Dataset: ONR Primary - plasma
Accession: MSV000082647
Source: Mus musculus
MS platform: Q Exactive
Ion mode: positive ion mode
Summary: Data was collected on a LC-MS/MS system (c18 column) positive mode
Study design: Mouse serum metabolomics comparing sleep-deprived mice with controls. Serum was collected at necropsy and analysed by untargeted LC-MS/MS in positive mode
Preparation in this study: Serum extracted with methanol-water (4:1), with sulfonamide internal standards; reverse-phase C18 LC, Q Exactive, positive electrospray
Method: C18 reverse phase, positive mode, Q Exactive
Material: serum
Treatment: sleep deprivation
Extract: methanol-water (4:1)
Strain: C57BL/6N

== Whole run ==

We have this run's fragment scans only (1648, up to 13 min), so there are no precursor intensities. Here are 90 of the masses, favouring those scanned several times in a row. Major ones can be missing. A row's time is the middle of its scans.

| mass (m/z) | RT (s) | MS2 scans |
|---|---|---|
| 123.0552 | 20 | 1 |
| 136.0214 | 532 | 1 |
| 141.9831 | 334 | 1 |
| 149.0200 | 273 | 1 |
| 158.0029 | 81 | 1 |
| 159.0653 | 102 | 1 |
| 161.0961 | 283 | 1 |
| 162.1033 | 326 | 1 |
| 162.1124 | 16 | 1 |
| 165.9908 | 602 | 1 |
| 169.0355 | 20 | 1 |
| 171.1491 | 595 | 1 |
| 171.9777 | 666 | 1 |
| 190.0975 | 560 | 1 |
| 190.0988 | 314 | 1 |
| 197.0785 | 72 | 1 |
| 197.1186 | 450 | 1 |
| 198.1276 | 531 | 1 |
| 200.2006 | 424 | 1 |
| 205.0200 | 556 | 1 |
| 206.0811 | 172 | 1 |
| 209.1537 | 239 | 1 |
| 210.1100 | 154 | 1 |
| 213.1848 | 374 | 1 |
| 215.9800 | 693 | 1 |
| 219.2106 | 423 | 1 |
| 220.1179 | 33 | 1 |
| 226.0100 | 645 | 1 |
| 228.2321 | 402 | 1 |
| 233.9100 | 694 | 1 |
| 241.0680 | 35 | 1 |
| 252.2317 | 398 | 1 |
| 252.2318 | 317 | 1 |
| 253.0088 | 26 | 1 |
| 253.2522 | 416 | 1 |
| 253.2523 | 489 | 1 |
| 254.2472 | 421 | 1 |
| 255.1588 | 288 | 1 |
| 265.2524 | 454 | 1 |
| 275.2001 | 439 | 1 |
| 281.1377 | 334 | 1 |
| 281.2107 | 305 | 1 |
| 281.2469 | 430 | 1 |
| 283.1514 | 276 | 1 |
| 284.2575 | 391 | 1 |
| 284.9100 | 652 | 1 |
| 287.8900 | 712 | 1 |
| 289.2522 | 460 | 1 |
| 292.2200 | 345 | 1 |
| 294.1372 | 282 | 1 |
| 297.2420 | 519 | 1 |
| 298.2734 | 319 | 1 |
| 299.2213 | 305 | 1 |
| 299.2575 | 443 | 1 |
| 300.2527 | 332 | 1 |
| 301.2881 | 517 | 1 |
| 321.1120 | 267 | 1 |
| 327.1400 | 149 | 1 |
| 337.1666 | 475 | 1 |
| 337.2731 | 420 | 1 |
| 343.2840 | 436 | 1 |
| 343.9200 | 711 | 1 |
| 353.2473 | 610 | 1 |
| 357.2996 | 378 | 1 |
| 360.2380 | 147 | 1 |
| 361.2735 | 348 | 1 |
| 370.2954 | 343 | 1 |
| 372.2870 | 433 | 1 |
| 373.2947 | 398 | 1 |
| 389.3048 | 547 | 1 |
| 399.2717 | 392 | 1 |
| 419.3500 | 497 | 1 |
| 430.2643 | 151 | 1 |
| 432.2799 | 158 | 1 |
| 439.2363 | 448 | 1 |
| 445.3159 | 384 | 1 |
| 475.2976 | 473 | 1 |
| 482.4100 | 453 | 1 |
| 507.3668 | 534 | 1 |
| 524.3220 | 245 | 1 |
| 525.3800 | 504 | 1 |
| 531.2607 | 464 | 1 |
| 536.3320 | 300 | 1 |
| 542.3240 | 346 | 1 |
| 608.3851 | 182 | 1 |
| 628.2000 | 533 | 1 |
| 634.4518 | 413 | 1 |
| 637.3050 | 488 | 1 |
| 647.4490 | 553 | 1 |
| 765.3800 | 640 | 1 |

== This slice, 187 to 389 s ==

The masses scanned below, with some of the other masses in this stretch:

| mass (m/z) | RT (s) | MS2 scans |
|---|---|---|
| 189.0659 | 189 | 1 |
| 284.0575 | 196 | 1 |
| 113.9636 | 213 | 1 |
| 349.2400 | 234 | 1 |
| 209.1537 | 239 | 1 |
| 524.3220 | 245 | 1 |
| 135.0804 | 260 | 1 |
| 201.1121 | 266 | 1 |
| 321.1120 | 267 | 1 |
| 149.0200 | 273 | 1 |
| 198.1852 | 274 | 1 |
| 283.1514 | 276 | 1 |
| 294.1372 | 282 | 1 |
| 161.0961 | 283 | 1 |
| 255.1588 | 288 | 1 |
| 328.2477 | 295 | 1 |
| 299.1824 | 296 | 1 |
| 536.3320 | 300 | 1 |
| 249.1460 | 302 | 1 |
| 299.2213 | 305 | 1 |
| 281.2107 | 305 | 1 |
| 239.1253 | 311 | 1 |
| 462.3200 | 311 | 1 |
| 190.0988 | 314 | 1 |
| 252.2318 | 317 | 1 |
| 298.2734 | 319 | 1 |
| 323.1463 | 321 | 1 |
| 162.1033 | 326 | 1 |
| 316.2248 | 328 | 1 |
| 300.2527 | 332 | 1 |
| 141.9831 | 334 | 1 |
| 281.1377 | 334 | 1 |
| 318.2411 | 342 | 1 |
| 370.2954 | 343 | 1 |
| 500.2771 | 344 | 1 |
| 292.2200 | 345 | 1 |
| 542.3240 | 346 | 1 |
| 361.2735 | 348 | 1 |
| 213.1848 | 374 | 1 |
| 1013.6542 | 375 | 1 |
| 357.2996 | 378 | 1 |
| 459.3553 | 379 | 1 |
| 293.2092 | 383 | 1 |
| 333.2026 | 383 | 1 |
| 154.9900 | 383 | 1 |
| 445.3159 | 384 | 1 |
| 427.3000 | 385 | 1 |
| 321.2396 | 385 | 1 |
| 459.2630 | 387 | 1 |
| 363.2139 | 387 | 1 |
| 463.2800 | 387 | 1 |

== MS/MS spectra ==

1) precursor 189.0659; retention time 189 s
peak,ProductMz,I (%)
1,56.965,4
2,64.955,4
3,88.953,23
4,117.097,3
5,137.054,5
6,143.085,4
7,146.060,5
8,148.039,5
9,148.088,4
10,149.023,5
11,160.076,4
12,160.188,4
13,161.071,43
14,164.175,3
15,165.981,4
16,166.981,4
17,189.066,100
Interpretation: Ion formula probably C10H9N2O2+. Confidence 0.65.
Peak assignments:
  146.060: C9H8NO+ (loss of HNCO)
  148.039: C8H6NO2+ (loss of C2H3N)
  161.071: C9H9N2O+ (loss of CO)
  189.066: C10H9N2O2+ (precursor)

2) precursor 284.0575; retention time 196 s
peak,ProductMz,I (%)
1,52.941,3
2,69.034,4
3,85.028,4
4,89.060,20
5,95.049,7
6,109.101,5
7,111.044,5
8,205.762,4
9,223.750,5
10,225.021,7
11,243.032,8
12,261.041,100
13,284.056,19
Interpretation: Small ions: 109.101 C8H13+, 95.049 C6H7O+, 89.060 C4H9O2+. No confident formula. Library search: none.

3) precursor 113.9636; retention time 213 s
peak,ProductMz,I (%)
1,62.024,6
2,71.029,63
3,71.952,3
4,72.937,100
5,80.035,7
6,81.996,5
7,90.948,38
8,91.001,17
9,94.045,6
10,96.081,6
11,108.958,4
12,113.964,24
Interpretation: Reads as iron adduct ion (FeC2H4NO+). Confidence 0.97.

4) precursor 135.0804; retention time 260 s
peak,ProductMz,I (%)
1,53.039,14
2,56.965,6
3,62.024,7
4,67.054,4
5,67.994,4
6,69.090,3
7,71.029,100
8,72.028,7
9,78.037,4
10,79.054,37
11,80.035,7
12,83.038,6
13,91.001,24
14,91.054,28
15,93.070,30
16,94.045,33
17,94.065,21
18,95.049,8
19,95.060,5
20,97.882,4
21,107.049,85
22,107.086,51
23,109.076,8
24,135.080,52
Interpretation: The ion is C9H11O+. Confidence 0.99.
Peak assignments:
  53.039: C4H5+ (loss of C5H6O)
  79.054: C6H7+ (loss of C3H4O)
  91.054: C7H7+ (loss of C2H4O)
  93.070: C7H9+ (loss of C2H2O)
  107.049: C7H7O+ (loss of C2H4)
  107.086: C8H11+ (loss of CO)
  135.080: C9H11O+ (precursor)
Structure candidates, most likely first:
  0.06 Chavicol, C=CCc1ccc(O)cc1 as [M+H]+
  0.04 1-phenoxypropan-2-ol, CC(O)COc1ccccc1 as [M+H-H2O]+
  0.90 other

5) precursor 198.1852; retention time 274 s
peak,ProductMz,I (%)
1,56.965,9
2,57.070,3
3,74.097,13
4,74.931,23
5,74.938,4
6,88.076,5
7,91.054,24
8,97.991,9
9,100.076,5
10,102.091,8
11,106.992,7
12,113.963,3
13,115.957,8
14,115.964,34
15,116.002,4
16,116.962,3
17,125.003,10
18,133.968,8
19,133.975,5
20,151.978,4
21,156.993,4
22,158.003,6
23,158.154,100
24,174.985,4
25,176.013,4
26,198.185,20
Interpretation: Ion formula probably C12H24NO+. This spectrum alone may not be enough to confirm it. Confidence 0.71.
Peak assignments:
  74.097: C4H12N+ (loss of C8H12O)
  88.076: C4H10NO+ (loss of C8H14)
  91.054: C7H7+
  100.076: C5H10NO+ (loss of C7H14)
  102.091: C5H12NO+ (loss of C7H12)
  158.154: C9H20NO+ (loss of C3H4)
  198.185: C12H24NO+ (precursor)

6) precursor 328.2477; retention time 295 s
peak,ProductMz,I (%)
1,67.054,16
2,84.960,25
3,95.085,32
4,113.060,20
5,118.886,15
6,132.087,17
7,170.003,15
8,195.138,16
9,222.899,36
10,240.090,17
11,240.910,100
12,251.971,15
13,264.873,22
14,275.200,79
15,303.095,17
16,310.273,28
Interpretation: Ion formula probably C18H34NO4+. This scan alone may not settle the call. Much of the strong signal is not assigned to this ion.

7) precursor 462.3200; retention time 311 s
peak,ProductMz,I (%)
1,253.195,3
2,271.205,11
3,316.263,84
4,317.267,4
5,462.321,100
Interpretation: Mass differences fit C6H10O4 to 316.263. Ranked ion formulas (unconfirmed): C27H44NO5+ 0.48. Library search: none.

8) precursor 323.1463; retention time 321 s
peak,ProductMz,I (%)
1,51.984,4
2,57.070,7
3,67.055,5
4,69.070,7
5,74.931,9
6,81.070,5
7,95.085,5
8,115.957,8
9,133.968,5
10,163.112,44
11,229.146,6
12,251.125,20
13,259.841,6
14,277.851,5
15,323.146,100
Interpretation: Ion formula probably C15H24NaO6+. Confidence 0.76.
Peak assignments:
  57.070: C4H9+
  67.055: C5H7+
  69.070: C5H9+
  81.070: C6H9+
  95.085: C7H11+
  163.112: C11H15O+ (loss of C4H9NaO5)
  251.125: C12H20NaO4+ (loss of C3H4O2)
  323.146: C15H24NaO6+ (precursor)
Structure candidates for C15H24O6 [M+Na]+, most likely first:
  0.13 2-[2-(2-prop-2-enoyloxypropoxy)propoxy]propyl prop-2-enoate, C=CC(=O)OCC(C)OCC(C)OCC(C)OC(=O)C=C
  0.04 C=CC(=O)OC(C)COCC(C)OCC(C)OC(=O)C=C
  0.83 other

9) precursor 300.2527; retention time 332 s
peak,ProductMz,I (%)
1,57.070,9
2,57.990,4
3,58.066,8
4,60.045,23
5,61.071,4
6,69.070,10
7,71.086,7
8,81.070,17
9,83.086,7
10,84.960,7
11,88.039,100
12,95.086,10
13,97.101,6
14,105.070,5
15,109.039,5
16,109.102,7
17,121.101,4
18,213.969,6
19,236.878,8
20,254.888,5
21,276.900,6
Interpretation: Ion formula probably C17H34NO3+. Confidence 0.78.
Peak assignments:
  57.070: C4H9+
  58.066: C3H8N+
  60.045: C2H6NO+
  69.070: C5H9+
  71.086: C5H11+
  81.070: C6H9+
  83.086: C6H11+
  88.039: C3H6NO2+
  95.086: C7H11+
  97.101: C7H13+
  105.070: C8H9+
  109.102: C8H13+ (loss of C9H21NO3)
  121.101: C9H13+

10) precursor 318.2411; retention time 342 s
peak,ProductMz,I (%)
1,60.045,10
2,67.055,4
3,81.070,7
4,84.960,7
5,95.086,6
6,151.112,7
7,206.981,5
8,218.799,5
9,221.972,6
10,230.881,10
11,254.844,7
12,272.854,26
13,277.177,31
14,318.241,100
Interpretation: Small ions: 151.112 C10H15O+, 95.086 C7H11+, 81.070 C6H9+, 67.055 C5H7+, 60.045 C2H6NO+. No confident formula. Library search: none.

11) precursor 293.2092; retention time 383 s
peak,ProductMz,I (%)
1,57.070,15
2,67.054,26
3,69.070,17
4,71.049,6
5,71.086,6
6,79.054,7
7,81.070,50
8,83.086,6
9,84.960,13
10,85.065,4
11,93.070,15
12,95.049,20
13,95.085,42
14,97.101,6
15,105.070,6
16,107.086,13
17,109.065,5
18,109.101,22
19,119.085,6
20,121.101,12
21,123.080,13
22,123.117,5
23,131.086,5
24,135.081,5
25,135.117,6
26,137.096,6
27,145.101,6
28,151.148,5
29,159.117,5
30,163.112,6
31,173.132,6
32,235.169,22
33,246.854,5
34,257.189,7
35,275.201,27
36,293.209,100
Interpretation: Mass differences fit 2 H2O to 257.189. Small ions: 173.132 C13H17+, 163.112 C11H15O+, 151.148 C11H19+, 145.101 C11H13+, 137.096 C9H13O+, 135.117 C10H15+, 123.117 C9H15+, 123.080 C8H11O+, 121.101 C9H13+, 119.085 C9H11+, 109.101 C8H13+, 109.065 C7H9O+, 107.086 C8H11+, 105.070 C8H9+, 97.101 C7H13+, 95.085 C7H11+, 95.049 C6H7O+, 93.070 C7H9+, 85.065 C5H9O+, 83.086 C6H11+, 81.070 C6H9+, 79.054 C6H7+, 71.086 C5H11+, 71.049 C4H7O+, 69.070 C5H9+, 67.054 C5H7+, 57.070 C4H9+. No confident formula. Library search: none.

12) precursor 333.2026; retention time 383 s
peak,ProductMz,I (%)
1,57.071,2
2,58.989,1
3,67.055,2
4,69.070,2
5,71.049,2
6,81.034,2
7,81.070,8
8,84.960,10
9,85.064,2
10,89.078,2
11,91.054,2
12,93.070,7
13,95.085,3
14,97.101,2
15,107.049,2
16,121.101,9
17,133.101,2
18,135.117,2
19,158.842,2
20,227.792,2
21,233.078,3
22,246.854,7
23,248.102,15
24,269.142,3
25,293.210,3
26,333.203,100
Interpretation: Ion formula probably C18H30NaO4+. This ion alone may not settle the call. Confidence 0.86.
Peak assignments:
  57.071: C4H9+
  67.055: C5H7+
  69.070: C5H9+
  71.049: C4H7O+
  81.034: C5H5O+
  81.070: C6H9+
  85.064: C5H9O+
  91.054: C7H7+
  93.070: C7H9+
  95.085: C7H11+
  97.101: C7H13+
  107.049: C7H7O+
  121.101: C9H13+
  133.101: C10H13+
  135.117: C10H15+ (loss of C8H15NaO4)
  233.078: C11H14NaO4+ (loss of C7H16)
  248.102: C12H17NaO4+•
  333.203: C18H30NaO4+ (precursor)

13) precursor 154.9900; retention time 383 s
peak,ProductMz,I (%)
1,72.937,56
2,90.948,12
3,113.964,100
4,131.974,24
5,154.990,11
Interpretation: Reads as inorganic or metal-containing ion. Confidence 0.80.

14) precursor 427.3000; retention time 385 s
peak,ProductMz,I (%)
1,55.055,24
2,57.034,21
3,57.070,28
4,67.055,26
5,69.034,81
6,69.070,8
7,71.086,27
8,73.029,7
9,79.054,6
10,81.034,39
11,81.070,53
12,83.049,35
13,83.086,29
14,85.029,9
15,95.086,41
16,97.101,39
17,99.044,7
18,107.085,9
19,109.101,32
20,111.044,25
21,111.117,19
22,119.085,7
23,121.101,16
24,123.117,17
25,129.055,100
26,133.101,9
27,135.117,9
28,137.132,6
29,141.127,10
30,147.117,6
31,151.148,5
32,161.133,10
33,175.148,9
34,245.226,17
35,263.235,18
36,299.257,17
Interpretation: Small ions: 161.133 C12H17+, 151.148 C11H19+, 147.117 C11H15+, 141.127 C9H17O+, 137.132 C10H17+, 135.117 C10H15+, 133.101 C10H13+, 129.055 C6H9O3+, 123.117 C9H15+, 121.101 C9H13+, 119.085 C9H11+, 111.117 C8H15+, 111.044 C6H7O2+, 109.101 C8H13+, 107.085 C8H11+, 99.044 C5H7O2+, 97.101 C7H13+, 95.086 C7H11+, 85.029 C4H5O2+, 83.086 C6H11+, 83.049 C5H7O+, 81.070 C6H9+, 81.034 C5H5O+, 79.054 C6H7+, 73.029 C3H5O2+, 71.086 C5H11+, 69.070 C5H9+, 69.034 C4H5O+, 67.055 C5H7+, 57.070 C4H9+, 57.034 C3H5O+, 55.055 C4H7+. No confident formula. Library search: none.

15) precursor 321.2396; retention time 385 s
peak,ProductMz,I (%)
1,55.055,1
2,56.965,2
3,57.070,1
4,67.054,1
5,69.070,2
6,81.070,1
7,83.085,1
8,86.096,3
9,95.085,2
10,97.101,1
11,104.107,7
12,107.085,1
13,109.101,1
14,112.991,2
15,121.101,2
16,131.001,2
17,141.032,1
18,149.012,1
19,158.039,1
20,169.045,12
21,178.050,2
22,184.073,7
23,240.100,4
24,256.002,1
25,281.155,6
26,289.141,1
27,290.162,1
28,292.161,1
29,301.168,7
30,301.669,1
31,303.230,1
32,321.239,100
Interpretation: Mass differences fit H2O to 303.230. Small ions: 121.101 C9H13+, 109.101 C8H13+, 104.107 C5H14NO+, 97.101 C7H13+, 95.085 C7H11+, 86.096 C5H12N+, 83.085 C6H11+, 81.070 C6H9+, 69.070 C5H9+, 67.054 C5H7+, 57.070 C4H9+, 55.055 C4H7+. No confident formula. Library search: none.

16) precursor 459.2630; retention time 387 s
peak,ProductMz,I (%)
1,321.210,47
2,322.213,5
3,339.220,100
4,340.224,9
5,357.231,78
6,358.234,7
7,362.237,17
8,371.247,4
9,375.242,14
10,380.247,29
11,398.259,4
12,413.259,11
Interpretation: Mass differences fit CH2O2 to 413.259. Ranked ion formulas (unconfirmed): C21H39N4O5S+ 0.46. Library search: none.

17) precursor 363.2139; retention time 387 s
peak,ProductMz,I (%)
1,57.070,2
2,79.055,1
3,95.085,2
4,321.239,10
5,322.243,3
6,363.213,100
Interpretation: Ion formula probably C19H32NaO5+. This ion alone may not settle the call.

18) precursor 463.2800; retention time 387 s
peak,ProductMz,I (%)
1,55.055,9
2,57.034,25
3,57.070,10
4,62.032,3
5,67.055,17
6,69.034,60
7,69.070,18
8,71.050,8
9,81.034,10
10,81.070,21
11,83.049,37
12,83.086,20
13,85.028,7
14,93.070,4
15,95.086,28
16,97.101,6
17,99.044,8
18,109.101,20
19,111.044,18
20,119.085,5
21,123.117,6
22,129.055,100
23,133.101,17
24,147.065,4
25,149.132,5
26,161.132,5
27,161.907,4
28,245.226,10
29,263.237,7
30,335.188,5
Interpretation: Small ions: 161.132 C12H17+, 133.101 C10H13+, 129.055 C6H9O3+, 123.117 C9H15+, 119.085 C9H11+, 111.044 C6H7O2+, 109.101 C8H13+, 99.044 C5H7O2+, 97.101 C7H13+, 95.086 C7H11+, 85.028 C4H5O2+, 83.086 C6H11+, 83.049 C5H7O+, 81.070 C6H9+, 81.034 C5H5O+, 71.050 C4H7O+, 69.070 C5H9+, 69.034 C4H5O+, 67.055 C5H7+, 57.070 C4H9+, 57.034 C3H5O+, 55.055 C4H7+. Ranked ion formulas (unconfirmed): C23H44O7P+ 0.09. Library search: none.

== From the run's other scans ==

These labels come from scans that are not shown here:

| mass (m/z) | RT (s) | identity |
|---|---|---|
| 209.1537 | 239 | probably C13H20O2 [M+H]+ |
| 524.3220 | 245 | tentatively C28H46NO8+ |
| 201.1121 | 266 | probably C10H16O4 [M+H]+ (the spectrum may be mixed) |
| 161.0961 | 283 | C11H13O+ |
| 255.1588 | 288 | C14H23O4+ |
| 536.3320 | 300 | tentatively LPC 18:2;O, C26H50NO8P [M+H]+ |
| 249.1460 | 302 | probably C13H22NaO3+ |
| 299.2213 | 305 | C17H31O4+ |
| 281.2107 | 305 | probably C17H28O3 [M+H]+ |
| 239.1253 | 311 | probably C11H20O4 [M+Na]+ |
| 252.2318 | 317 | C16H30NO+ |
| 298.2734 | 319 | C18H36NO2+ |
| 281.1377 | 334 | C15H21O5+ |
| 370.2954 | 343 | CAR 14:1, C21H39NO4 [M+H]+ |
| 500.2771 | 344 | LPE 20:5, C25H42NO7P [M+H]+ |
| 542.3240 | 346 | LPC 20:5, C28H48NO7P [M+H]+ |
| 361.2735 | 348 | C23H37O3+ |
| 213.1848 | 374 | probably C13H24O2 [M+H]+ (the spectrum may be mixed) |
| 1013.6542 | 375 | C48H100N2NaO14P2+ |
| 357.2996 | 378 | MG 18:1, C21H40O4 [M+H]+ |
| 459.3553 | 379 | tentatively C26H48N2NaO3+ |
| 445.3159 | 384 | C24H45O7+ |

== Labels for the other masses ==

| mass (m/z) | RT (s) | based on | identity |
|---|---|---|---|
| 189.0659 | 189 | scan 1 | tentatively C10H9N2O2+ |
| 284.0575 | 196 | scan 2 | unlabelled |
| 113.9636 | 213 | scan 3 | probably an iron adduct ion |
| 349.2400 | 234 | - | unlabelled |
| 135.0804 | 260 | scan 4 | C9H11O+ |
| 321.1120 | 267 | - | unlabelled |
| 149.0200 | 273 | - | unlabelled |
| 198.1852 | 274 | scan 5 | tentatively C12H24NO+ |
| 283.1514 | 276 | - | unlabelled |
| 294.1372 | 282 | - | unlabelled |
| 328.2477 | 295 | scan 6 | tentatively C18H34NO4+ (the spectrum may be mixed) |
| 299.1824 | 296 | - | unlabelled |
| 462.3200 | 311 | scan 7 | unlabelled |
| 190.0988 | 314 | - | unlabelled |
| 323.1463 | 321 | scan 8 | tentatively C15H24NaO6+ |
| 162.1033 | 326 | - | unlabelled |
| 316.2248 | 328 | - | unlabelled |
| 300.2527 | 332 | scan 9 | tentatively C17H34NO3+ |
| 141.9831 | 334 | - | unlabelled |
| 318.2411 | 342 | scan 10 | unlabelled |
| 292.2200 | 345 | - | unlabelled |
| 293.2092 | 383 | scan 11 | unlabelled |
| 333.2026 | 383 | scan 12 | tentatively C18H30NaO4+ |
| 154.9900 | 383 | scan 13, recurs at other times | probably an inorganic or metal-containing ion (perhaps background, or a peak's tail) |
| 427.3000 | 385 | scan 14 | unlabelled |
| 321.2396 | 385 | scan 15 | unlabelled |
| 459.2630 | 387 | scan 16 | unlabelled |
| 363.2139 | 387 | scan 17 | tentatively C19H32NaO5+ |
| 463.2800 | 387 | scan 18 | unlabelled |